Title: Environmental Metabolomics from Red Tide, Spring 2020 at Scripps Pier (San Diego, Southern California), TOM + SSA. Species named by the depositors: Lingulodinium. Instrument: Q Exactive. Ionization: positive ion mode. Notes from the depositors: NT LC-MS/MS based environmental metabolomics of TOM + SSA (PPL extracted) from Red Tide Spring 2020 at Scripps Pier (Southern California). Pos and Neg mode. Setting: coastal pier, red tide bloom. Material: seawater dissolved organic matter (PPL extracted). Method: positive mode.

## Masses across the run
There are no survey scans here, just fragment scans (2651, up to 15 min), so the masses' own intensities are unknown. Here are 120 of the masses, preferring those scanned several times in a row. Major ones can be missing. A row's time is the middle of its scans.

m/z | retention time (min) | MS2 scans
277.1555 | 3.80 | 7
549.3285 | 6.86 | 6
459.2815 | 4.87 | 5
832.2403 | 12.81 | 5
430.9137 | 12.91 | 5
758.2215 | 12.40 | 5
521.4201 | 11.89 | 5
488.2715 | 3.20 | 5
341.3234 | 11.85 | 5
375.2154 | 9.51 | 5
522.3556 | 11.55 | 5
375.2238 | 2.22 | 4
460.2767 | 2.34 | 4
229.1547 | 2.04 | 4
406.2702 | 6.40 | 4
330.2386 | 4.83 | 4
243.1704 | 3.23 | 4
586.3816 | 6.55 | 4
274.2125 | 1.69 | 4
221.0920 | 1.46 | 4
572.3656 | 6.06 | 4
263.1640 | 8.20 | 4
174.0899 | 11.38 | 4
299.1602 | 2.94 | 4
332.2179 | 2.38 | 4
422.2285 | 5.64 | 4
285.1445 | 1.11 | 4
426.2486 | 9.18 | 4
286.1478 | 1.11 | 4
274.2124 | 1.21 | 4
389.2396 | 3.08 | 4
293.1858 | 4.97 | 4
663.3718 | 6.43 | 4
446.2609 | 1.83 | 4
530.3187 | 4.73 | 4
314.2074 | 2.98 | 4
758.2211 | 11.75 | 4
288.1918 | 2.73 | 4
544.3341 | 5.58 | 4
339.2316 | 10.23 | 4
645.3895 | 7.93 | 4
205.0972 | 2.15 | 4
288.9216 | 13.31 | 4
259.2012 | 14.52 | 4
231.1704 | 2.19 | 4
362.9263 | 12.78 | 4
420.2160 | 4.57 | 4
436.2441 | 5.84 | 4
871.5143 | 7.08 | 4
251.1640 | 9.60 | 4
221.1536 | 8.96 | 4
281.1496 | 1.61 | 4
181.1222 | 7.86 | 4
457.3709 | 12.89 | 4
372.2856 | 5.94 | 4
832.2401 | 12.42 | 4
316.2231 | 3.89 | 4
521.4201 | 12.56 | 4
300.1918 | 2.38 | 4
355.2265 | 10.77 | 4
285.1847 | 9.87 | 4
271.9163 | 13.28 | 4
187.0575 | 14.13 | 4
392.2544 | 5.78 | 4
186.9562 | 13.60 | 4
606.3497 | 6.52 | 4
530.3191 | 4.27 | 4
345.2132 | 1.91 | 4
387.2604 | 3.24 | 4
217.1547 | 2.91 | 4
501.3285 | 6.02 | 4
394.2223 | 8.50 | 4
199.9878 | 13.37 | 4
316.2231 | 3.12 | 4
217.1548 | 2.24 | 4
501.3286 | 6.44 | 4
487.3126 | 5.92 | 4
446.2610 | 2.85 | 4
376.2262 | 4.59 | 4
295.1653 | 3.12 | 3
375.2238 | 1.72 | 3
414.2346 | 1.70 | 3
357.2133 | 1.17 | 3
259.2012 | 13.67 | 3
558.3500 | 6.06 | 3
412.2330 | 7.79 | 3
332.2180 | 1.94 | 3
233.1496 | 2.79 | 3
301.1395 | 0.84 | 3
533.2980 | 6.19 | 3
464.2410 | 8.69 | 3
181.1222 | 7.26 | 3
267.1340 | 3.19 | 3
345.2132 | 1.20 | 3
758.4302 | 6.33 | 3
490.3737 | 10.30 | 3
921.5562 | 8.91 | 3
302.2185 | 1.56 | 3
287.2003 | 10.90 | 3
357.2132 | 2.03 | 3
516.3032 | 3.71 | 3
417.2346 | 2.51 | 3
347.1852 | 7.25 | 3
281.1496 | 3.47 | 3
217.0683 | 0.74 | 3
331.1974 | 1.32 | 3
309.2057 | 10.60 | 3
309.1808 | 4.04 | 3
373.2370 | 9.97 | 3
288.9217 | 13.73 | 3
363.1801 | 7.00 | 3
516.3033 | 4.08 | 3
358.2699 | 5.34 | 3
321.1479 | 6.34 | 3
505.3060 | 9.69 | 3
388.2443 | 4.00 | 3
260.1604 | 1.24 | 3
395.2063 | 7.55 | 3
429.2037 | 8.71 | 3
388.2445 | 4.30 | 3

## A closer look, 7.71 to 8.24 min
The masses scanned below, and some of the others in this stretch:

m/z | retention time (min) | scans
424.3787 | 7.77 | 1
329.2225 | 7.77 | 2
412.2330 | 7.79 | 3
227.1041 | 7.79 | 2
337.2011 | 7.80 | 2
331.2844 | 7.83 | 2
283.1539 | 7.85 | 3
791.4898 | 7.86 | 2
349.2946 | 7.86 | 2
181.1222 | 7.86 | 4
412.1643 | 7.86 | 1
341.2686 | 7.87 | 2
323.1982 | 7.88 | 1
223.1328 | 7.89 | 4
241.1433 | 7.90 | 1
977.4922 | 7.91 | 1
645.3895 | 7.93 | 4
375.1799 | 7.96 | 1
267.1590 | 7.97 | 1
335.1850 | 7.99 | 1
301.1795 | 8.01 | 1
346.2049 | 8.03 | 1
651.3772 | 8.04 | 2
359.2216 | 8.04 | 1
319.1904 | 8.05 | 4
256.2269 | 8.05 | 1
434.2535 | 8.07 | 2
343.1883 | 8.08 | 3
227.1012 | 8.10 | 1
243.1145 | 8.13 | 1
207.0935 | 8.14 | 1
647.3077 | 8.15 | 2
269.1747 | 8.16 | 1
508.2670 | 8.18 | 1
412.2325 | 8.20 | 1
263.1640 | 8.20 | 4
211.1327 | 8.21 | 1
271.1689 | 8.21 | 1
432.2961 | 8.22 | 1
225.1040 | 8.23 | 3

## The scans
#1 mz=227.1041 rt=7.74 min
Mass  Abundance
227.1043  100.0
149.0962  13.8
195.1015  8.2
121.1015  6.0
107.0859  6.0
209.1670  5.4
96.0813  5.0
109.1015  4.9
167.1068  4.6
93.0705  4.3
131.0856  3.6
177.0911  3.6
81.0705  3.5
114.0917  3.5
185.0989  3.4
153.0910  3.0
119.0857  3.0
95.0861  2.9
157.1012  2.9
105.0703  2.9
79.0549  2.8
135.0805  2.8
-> Ion formula C13H16NaO2+; adduct and structure open. Another ion of the same compound would help confirm this.
Peak assignments: 79.0549 C6H7+; 81.0705 C6H9+; 93.0705 C7H9+; 95.0861 C7H11+; 105.0703 C8H9+; 107.0859 C8H11+; 109.1015 C8H13+; 119.0857 C9H11+; 121.1015 C9H13+; 131.0856 C10H11+ (C3H5NaO2 lost); 135.0805 C9H11O+ (C4H5NaO lost); 149.0962 C10H13O+ (C3H3NaO lost); 153.0910 C9H13O2+ (C4H3Na lost); 157.1012 C12H13+ (CH3NaO2 lost); 167.1068 C10H15O2+ (C3HNa lost); 177.0911 C11H13O2+ (C2H3Na lost); 227.1043 precursor

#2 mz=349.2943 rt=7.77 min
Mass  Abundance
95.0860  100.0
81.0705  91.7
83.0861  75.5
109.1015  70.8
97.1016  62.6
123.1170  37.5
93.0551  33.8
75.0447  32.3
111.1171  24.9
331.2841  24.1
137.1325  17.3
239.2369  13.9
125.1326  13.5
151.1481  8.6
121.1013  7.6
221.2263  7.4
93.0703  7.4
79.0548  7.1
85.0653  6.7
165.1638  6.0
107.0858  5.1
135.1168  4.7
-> C19H41O5+; most likely C19H40O5 as [M+H]+. No structure assigned.
Peak assignments: 75.0447 C3H7O2+; 79.0548 C6H7+; 81.0705 C6H9+; 83.0861 C6H11+; 85.0653 C5H9O+; 93.0551 C3H9O3+; 93.0703 C7H9+; 95.0860 C7H11+; 97.1016 C7H13+; 107.0858 C8H11+; 109.1015 C8H13+; 111.1171 C8H15+; 121.1013 C9H13+; 123.1170 C9H15+; 125.1326 C9H17+; 135.1168 C10H15+; 137.1325 C10H17+; 151.1481 C11H19+; 165.1638 C12H21+; 221.2263 C16H29+; 239.2369 C16H31O+; 331.2841 C19H39O4+ (H2O lost)

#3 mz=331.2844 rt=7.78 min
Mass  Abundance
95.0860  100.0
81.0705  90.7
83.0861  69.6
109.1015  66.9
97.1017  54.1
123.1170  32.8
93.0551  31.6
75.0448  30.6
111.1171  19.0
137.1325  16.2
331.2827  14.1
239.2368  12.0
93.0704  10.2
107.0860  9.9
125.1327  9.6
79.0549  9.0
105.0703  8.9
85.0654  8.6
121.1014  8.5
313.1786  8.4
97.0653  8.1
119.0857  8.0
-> Comes out with scan 2, and the two masses fit one molecule, C19H40O5, as [M+H]+ there and [M+H-H2O]+ here. So this ion is probably C19H39O4+.
Peak assignments: 75.0448 C3H7O2+; 79.0549 C6H7+; 81.0705 C6H9+; 83.0861 C6H11+; 85.0654 C5H9O+; 93.0551 C3H9O3+; 93.0704 C7H9+; 95.0860 C7H11+; 97.0653 C6H9O+; 97.1017 C7H13+; 105.0703 C8H9+; 107.0860 C8H11+; 109.1015 C8H13+; 111.1171 C8H15+; 119.0857 C9H11+; 121.1014 C9H13+; 123.1170 C9H15+; 125.1327 C9H17+; 137.1325 C10H17+; 239.2368 C16H31O+ (C3H8O3 lost); 331.2827 precursor

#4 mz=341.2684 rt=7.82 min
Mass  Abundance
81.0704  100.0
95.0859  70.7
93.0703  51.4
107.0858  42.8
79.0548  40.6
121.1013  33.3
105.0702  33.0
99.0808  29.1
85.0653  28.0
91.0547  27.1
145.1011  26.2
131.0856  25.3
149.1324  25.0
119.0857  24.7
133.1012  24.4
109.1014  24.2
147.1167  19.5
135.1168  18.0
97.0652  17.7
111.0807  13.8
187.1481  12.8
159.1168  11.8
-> C20H37O4+; most likely C20H36O4 as [M+H]+. No structure assigned.
Peak assignments: 79.0548 C6H7+; 81.0704 C6H9+; 85.0653 C5H9O+; 91.0547 C7H7+; 93.0703 C7H9+; 95.0859 C7H11+; 97.0652 C6H9O+; 99.0808 C6H11O+; 105.0702 C8H9+; 107.0858 C8H11+; 109.1014 C8H13+; 111.0807 C7H11O+; 119.0857 C9H11+; 121.1013 C9H13+; 131.0856 C10H11+; 133.1012 C10H13+; 135.1168 C10H15+; 145.1011 C11H13+; 147.1167 C11H15+; 149.1324 C11H17+; 159.1168 C12H15+; 187.1481 C14H19+

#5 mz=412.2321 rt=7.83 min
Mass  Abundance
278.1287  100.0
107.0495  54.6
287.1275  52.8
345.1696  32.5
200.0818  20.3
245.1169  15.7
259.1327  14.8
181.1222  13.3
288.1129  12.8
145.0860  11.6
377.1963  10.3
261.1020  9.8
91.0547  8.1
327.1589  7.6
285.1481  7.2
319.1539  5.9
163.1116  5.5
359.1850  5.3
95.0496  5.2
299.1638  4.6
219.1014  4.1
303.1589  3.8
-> C21H34NO7+; most likely C21H30O7 as [M+NH4]+. No structure assigned.

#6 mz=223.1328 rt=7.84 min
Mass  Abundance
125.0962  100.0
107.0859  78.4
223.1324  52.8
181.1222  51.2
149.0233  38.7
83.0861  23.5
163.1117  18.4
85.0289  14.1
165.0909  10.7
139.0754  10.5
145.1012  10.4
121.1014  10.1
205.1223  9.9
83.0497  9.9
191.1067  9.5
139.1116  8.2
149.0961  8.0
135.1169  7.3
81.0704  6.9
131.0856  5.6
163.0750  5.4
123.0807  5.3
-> Ion formula C13H19O3+; adduct and structure open.
Peak assignments: 81.0704 C6H9+; 83.0497 C5H7O+; 83.0861 C6H11+; 85.0289 C4H5O2+; 107.0859 C8H11+; 121.1014 C9H13+; 123.0807 C8H11O+; 125.0962 C8H13O+ (C5H6O2 lost); 131.0856 C10H11+ (C3H8O3 lost); 135.1169 C10H15+ (C3H4O3 lost); 139.0754 C8H11O2+ (C5H8O lost); 139.1116 C9H15O+ (C4H4O2 lost); 145.1012 C11H13+ (C2H6O3 lost); 149.0961 C10H13O+ (C3H6O2 lost); 163.0750 C10H11O2+ (C3H8O lost); 163.1117 C11H15O+ (C2H4O2 lost); 165.0909 C10H13O2+ (C3H6O lost); 181.1222 C11H17O2+ (C2H2O lost); 191.1067 C12H15O2+ (CH4O lost); 205.1223 C13H17O2+ (H2O lost); 223.1324 precursor

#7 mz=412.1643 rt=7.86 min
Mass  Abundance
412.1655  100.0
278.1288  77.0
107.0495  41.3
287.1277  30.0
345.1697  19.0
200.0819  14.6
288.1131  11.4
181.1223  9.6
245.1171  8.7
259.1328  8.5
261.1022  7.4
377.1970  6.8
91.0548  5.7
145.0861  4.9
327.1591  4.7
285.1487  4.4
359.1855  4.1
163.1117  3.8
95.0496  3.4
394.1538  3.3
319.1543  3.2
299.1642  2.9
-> Coelenteramide, O=C(Cc1ccc(O)cc1)Nc1ncc(-c2ccc(O)cc2)nc1Cc1ccccc1 or a close isomer (C25H21N3O3, [M+H]+).
Peak assignments: 91.0548 C7H7+; 95.0496 C6H7O+; 107.0495 C7H7O+; 145.0861 C7H13O3+; 163.1117 C11H15O+; 200.0819 C11H10N3O+; 245.1171 C15H17O3+; 261.1022 C17H13N2O+; 278.1288 C17H16N3O+; 288.1131 C18H14N3O+; 412.1655 precursor
Chance of each structure for C25H21N3O3 [M+H]+: 0.50 Coelenteramide, O=C(Cc1ccc(O)cc1)Nc1ncc(-c2ccc(O)cc2)nc1Cc1ccccc1; 0.50 other

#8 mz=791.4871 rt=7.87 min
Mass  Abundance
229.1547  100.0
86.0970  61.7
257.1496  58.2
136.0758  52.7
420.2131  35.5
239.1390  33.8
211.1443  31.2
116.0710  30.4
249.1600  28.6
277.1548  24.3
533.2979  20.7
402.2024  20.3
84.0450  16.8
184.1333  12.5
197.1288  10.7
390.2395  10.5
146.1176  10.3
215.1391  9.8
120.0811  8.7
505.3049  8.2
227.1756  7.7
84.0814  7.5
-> By mass alone: 146.1176 C7H16NO2+, 136.0758 C8H10NO+, 116.0710 C5H10NO2+. Commonly read as 136.0758 (tyrosine immonium), though other structures fit.

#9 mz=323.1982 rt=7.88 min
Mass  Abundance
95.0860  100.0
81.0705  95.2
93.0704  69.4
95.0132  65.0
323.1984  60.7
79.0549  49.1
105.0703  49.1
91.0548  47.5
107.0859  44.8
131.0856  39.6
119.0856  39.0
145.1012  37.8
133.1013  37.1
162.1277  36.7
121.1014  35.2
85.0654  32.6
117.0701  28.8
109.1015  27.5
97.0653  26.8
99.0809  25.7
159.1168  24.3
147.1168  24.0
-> By mass alone: 162.1277 C11H16N+, 159.1168 C12H15+, 147.1168 C11H15+, 145.1012 C11H13+, 133.1013 C10H13+, 131.0856 C10H11+, 121.1014 C9H13+, 119.0856 C9H11+, 117.0701 C9H9+, 109.1015 C8H13+, 107.0859 C8H11+, 105.0703 C8H9+, 99.0809 C6H11O+, 97.0653 C6H9O+, 95.0860 C7H11+, 95.0132 C5H3O2+, 93.0704 C7H9+, 91.0548 C7H7+, 85.0654 C5H9O+. Commonly read as 91.0548 (benzyl or tropylium), though other structures fit.

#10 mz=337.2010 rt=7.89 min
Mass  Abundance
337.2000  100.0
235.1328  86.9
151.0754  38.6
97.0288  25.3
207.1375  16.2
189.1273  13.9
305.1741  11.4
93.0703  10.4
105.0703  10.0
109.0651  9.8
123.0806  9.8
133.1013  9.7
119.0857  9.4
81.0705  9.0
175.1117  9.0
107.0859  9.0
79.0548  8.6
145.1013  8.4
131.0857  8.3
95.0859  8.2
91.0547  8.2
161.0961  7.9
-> Ion formula C19H29O5+; adduct and structure open.
Peak assignments: 79.0548 C6H7+; 81.0705 C6H9+; 91.0547 C7H7+; 93.0703 C7H9+; 95.0859 C7H11+; 97.0288 C5H5O2+; 105.0703 C8H9+; 107.0859 C8H11+; 109.0651 C7H9O+; 119.0857 C9H11+; 123.0806 C8H11O+; 131.0857 C10H11+; 133.1013 C10H13+; 145.1013 C11H13+; 151.0754 C9H11O2+; 161.0961 C11H13O+; 175.1117 C12H15O+; 189.1273 C13H17O+; 207.1375 C13H19O2+; 235.1328 C14H19O3+; 305.1741 C18H25O4+ (CH4O lost); 337.2000 precursor

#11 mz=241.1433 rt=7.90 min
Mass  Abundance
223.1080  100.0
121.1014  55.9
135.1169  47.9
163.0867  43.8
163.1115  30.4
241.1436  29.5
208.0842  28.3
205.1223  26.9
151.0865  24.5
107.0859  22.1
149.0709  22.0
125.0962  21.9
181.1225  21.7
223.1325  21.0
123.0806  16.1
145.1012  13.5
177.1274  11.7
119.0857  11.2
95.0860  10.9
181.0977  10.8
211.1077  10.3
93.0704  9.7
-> C13H21O4+; most likely C13H20O4 as [M+H]+. No structure assigned.
Peak assignments: 93.0704 C7H9+; 95.0860 C7H11+; 107.0859 C8H11+; 119.0857 C9H11+; 121.1014 C9H13+; 123.0806 C8H11O+; 125.0962 C8H13O+; 135.1169 C10H15+; 145.1012 C11H13+; 163.1115 C11H15O+ (C2H6O3 lost); 177.1274 C12H17O+ (CH2O2 + H2O lost); 181.1225 C11H17O2+ (C2H4O2 lost); 205.1223 C13H17O2+ (2 H2O lost); 223.1325 C13H19O3+ (H2O lost); 241.1436 precursor

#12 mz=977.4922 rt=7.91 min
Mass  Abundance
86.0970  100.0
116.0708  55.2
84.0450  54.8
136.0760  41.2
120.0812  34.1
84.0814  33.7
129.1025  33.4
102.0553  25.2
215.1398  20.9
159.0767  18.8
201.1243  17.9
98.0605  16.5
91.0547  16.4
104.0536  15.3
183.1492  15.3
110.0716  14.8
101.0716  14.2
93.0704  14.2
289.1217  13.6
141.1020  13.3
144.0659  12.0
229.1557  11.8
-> By mass alone: 159.0767 C6H11N2O3+, 144.0659 C6H10NO3+, 141.1020 C7H13N2O+, 136.0760 C8H10NO+, 116.0708 C5H10NO2+, 110.0716 C5H8N3+, 102.0553 C4H8NO2+, 98.0605 C5H8NO+, 93.0704 C7H9+, 91.0547 C7H7+, 86.0970 C5H12N+, 84.0450 C4H6NO+. Commonly read as 136.0760 (tyrosine immonium), 91.0547 (benzyl or tropylium), 86.0970 (leucine or isoleucine immonium), though other structures fit.

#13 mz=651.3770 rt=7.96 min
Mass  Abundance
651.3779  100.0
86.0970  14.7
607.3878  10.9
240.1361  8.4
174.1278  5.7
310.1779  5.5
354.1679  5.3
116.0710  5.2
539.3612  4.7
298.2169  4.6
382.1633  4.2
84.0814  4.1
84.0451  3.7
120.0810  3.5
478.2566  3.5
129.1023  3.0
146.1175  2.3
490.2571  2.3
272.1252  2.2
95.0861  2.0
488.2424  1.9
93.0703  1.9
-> Losses from the precursor: CO2 to 607.3878. By mass alone: 174.1278 C12H16N+, 146.1175 C7H16NO2+, 116.0710 C5H10NO2+, 95.0861 C7H11+, 93.0703 C7H9+.

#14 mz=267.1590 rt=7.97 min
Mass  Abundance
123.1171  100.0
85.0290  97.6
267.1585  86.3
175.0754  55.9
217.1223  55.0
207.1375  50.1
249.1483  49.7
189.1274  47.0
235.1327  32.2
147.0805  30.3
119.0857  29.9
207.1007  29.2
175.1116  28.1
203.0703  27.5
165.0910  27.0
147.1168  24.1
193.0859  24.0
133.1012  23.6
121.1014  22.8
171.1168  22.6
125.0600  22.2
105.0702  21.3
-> The ion is best explained as C15H23O4+.
Peak assignments: 85.0290 C4H5O2+; 105.0702 C8H9+; 119.0857 C9H11+; 121.1014 C9H13+; 123.1171 C9H15+; 125.0600 C7H9O2+; 133.1012 C10H13+; 147.0805 C10H11O+; 147.1168 C11H15+; 165.0910 C10H13O2+; 171.1168 C13H15+; 175.1116 C12H15O+ (C3H8O3 lost); 189.1274 C13H17O+ (C2H6O3 lost); 193.0859 C11H13O3+ (C4H10O lost); 207.1375 C13H19O2+ (C2H4O2 lost); 217.1223 C14H17O2+; 235.1327 C14H19O3+ (CH4O lost); 249.1483 C15H21O3+ (H2O lost); 267.1585 precursor

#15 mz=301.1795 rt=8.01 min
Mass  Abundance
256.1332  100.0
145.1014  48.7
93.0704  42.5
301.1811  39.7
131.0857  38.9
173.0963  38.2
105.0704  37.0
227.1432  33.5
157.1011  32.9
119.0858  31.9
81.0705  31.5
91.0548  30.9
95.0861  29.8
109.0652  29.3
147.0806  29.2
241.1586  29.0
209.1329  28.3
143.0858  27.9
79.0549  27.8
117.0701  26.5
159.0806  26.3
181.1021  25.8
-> Ion formula C19H25O3+; adduct and structure open.
Peak assignments: 79.0549 C6H7+; 81.0705 C6H9+; 91.0548 C7H7+; 93.0704 C7H9+; 95.0861 C7H11+; 105.0704 C8H9+; 109.0652 C7H9O+; 117.0701 C9H9+; 119.0858 C9H11+; 131.0857 C10H11+; 143.0858 C11H11+; 145.1014 C11H13+; 147.0806 C10H11O+; 157.1011 C12H13+; 159.0806 C11H11O+; 173.0963 C12H13O+; 181.1021 C14H13+; 209.1329 C16H17+ (C3H8O3 lost); 227.1432 C16H19O+ (C3H6O2 lost); 241.1586 C17H21O+ (C2H4O2 lost); 301.1811 precursor

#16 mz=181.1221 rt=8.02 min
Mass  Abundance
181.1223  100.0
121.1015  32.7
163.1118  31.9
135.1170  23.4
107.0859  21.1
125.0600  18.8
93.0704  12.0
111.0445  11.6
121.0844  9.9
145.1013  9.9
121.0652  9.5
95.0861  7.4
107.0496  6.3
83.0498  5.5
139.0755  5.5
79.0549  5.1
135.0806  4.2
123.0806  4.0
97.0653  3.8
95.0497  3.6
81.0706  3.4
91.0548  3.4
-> Ion formula C11H17O2+; adduct and structure open. Likely class: Benzofurans.
Peak assignments: 79.0549 C6H7+; 81.0706 C6H9+; 83.0498 C5H7O+ (C6H10O lost); 91.0548 C7H7+ (C4H10O2 lost); 93.0704 C7H9+ (C4H8O2 lost); 95.0497 C6H7O+ (C5H10O lost); 95.0861 C7H11+ (C4H6O2 lost); 97.0653 C6H9O+ (C5H8O lost); 107.0496 C7H7O+ (C4H10O lost); 107.0859 C8H11+ (C3H6O2 lost); 111.0445 C6H7O2+ (C5H10 lost); 121.0652 C8H9O+ (C3H8O lost); 121.1015 C9H13+ (C2H4O2 lost); 123.0806 C8H11O+ (C3H6O lost); 125.0600 C7H9O2+ (C4H8 lost); 135.0806 C9H11O+ (C2H6O lost); 135.1170 C10H15+ (CH2O2 lost); 139.0755 C8H11O2+ (C3H6 lost); 145.1013 C11H13+ (2 H2O lost); 163.1118 C11H15O+ (H2O lost); 181.1223 precursor

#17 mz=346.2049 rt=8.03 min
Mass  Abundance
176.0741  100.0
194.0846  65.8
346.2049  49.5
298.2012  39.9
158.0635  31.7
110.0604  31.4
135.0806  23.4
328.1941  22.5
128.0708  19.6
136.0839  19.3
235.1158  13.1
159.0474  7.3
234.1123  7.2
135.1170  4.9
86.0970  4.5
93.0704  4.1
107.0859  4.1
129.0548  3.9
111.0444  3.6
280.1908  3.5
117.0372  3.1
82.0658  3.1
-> Tentative composition C17H32NO4S+.
Peak assignments: 86.0970 C5H12N+; 93.0704 C7H9+; 107.0859 C8H11+; 110.0604 C6H8NO+; 128.0708 C6H10NO2+; 135.0806 C9H11O+; 135.1170 C10H15+; 158.0635 C7H12NOS+; 159.0474 C7H11O2S+; 176.0741 C7H14NO2S+; 194.0846 C7H16NO3S+; 235.1158 C14H19OS+; 298.2012 C16H28NO4+ (CH4S lost); 328.1941 C17H30NO3S+ (H2O lost); 346.2049 precursor

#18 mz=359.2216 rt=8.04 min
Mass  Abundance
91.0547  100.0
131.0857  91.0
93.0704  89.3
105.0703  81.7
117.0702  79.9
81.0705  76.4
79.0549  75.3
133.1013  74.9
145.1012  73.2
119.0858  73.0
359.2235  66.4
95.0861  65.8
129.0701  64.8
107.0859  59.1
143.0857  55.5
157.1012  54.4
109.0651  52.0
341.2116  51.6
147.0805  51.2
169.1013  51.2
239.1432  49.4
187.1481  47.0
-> C22H31O4+; most likely C22H30O4 as [M+H]+. No structure assigned.
Peak assignments: 79.0549 C6H7+; 81.0705 C6H9+; 91.0547 C7H7+; 93.0704 C7H9+; 95.0861 C7H11+; 105.0703 C8H9+; 107.0859 C8H11+; 109.0651 C7H9O+; 117.0702 C9H9+; 119.0858 C9H11+; 129.0701 C10H9+; 131.0857 C10H11+; 133.1013 C10H13+; 143.0857 C11H11+; 145.1012 C11H13+; 147.0805 C10H11O+; 157.1012 C12H13+; 169.1013 C13H13+; 187.1481 C14H19+; 239.1432 C17H19O+; 341.2116 C22H29O3+ (H2O lost); 359.2235 precursor
Chance of each structure for C22H30O4 [M+H]+: 0.24 Canrenoic acid, CC12CCC(=O)C=C1C=CC1C2CCC2(C)C1CCC2(O)CCC(=O)O; 0.04 13-epi-13-J4-NeuroP, CCC1C(=O)C=CC1C=CC(O)CC=CCC=CCC=CCCC(=O)O; 0.72 other

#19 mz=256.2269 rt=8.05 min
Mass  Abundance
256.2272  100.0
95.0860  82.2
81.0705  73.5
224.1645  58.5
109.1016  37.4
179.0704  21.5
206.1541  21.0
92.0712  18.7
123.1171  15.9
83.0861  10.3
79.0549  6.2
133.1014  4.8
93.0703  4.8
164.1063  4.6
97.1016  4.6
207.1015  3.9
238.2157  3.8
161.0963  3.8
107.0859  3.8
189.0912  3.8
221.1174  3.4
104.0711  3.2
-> Ion formula C15H30NO2+; adduct and structure open.
Peak assignments: 79.0549 C6H7+; 81.0705 C6H9+; 83.0861 C6H11+; 93.0703 C7H9+; 95.0860 C7H11+; 97.1016 C7H13+; 107.0859 C8H11+; 109.1016 C8H13+; 123.1171 C9H15+; 133.1014 C10H13+; 256.2272 precursor

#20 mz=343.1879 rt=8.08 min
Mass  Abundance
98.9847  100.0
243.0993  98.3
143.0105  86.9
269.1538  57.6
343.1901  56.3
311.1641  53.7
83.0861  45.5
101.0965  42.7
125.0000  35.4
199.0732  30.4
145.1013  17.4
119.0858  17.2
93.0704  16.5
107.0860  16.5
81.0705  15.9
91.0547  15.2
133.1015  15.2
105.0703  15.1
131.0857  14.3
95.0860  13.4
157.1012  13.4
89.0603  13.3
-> Tentatively bis(2-butoxyethyl) 2-hydroxyethyl phosphate, CCCCOCCOP(=O)(OCCO)OCCOCCCC or a related isomer (C14H31O7P, [M+H]+). A better scan would help confirm this.
Peak assignments: 81.0705 C6H9+; 83.0861 C6H11+; 89.0603 C4H9O2+; 91.0547 C7H7+; 93.0704 C7H9+; 95.0860 C7H11+; 98.9847 H4O4P+; 101.0965 C6H13O+; 105.0703 C8H9+; 107.0860 C8H11+; 119.0858 C9H11+; 125.0000 C2H6O4P+; 131.0857 C10H11+; 133.1015 C10H13+; 143.0105 C2H8O5P+; 145.1013 C11H13+; 157.1012 C12H13+; 199.0732 C6H16O5P+; 243.0993 C8H20O6P+; 343.1901 precursor
Chance of each structure for C14H31O7P [M+H]+: 0.16 bis(2-butoxyethyl) 2-hydroxyethyl phosphate, CCCCOCCOP(=O)(OCCO)OCCOCCCC; 0.84 other

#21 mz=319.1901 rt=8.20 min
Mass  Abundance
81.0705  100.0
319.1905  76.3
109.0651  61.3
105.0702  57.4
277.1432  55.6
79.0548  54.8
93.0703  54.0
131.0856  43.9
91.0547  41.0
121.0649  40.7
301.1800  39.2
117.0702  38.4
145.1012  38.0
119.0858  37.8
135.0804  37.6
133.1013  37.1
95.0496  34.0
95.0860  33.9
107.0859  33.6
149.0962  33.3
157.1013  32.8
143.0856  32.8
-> C19H27O4+; most likely C19H26O4 as [M+H]+. No structure assigned.
Peak assignments: 79.0548 C6H7+; 81.0705 C6H9+; 91.0547 C7H7+; 93.0703 C7H9+; 95.0496 C6H7O+; 95.0860 C7H11+; 105.0702 C8H9+; 107.0859 C8H11+; 109.0651 C7H9O+; 117.0702 C9H9+; 119.0858 C9H11+; 121.0649 C8H9O+; 131.0856 C10H11+; 133.1013 C10H13+; 135.0804 C9H11O+; 143.0856 C11H11+; 145.1012 C11H13+; 149.0962 C10H13O+; 157.1013 C12H13+; 277.1432 C16H21O4+ (C3H6 lost); 301.1800 C19H25O3+ (H2O lost); 319.1905 precursor

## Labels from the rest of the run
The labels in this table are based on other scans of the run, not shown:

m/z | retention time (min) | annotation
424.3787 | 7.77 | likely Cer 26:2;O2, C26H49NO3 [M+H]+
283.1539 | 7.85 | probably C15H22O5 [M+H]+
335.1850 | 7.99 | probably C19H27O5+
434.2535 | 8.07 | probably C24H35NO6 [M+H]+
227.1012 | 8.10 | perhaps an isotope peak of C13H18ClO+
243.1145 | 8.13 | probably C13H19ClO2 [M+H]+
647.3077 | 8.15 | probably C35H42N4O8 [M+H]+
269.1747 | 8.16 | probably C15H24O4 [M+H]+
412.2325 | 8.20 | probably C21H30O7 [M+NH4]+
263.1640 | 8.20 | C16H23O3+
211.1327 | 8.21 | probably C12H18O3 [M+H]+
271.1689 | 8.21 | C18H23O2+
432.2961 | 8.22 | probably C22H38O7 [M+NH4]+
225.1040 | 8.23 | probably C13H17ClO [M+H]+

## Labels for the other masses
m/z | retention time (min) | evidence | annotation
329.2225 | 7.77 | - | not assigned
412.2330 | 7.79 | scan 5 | probably C21H30O7 [M+NH4]+
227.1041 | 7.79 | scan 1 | probably C13H16NaO2+
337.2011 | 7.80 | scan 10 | C19H29O5+
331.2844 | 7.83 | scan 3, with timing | probably [M+H-H2O]+ of the molecule that gives 349.2946 (C19H40O5)
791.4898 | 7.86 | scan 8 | not assigned
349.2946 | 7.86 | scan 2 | probably C19H40O5 [M+H]+
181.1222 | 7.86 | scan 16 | C11H17O2+
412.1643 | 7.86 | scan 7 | Coelenteramide or an isomer, C25H21N3O3 [M+H]+
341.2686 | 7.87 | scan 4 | probably C20H36O4 [M+H]+
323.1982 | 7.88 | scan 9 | not assigned
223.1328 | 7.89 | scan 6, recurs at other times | C13H19O3+ (perhaps background, or a peak's tail)
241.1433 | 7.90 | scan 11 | probably C13H20O4 [M+H]+
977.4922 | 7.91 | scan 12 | not assigned
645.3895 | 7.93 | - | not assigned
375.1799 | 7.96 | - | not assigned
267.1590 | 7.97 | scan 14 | C15H23O4+
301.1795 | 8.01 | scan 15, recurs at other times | C19H25O3+ (perhaps background, or a peak's tail)
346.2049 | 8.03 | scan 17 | tentatively C17H32NO4S+
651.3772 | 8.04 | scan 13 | not assigned
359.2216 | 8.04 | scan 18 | probably C22H30O4 [M+H]+
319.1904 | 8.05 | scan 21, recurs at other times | probably C19H26O4 [M+H]+ (perhaps background, or a peak's tail)
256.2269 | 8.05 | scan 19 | C15H30NO2+
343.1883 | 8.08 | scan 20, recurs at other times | tentatively bis(2-butoxyethyl) 2-hydroxyethyl phosphate or an isomer, C14H31O7P [M+H]+, usually a lab contaminant (perhaps background, or a peak's tail)
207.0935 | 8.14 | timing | probably [M+H-2H2O]+ of the molecule that gives 243.1145 (C13H19ClO2)
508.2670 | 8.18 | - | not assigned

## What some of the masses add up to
- At 7.86 min, 2 masses probably come from one molecule, C19H40O5: 349.2946 [M+H]+ and 331.2844 [M+H-H2O]+.
- At 8.13 min, 2 masses probably come from one molecule, C13H19ClO2: 243.1145 [M+H]+ and 207.0935 [M+H-2H2O]+.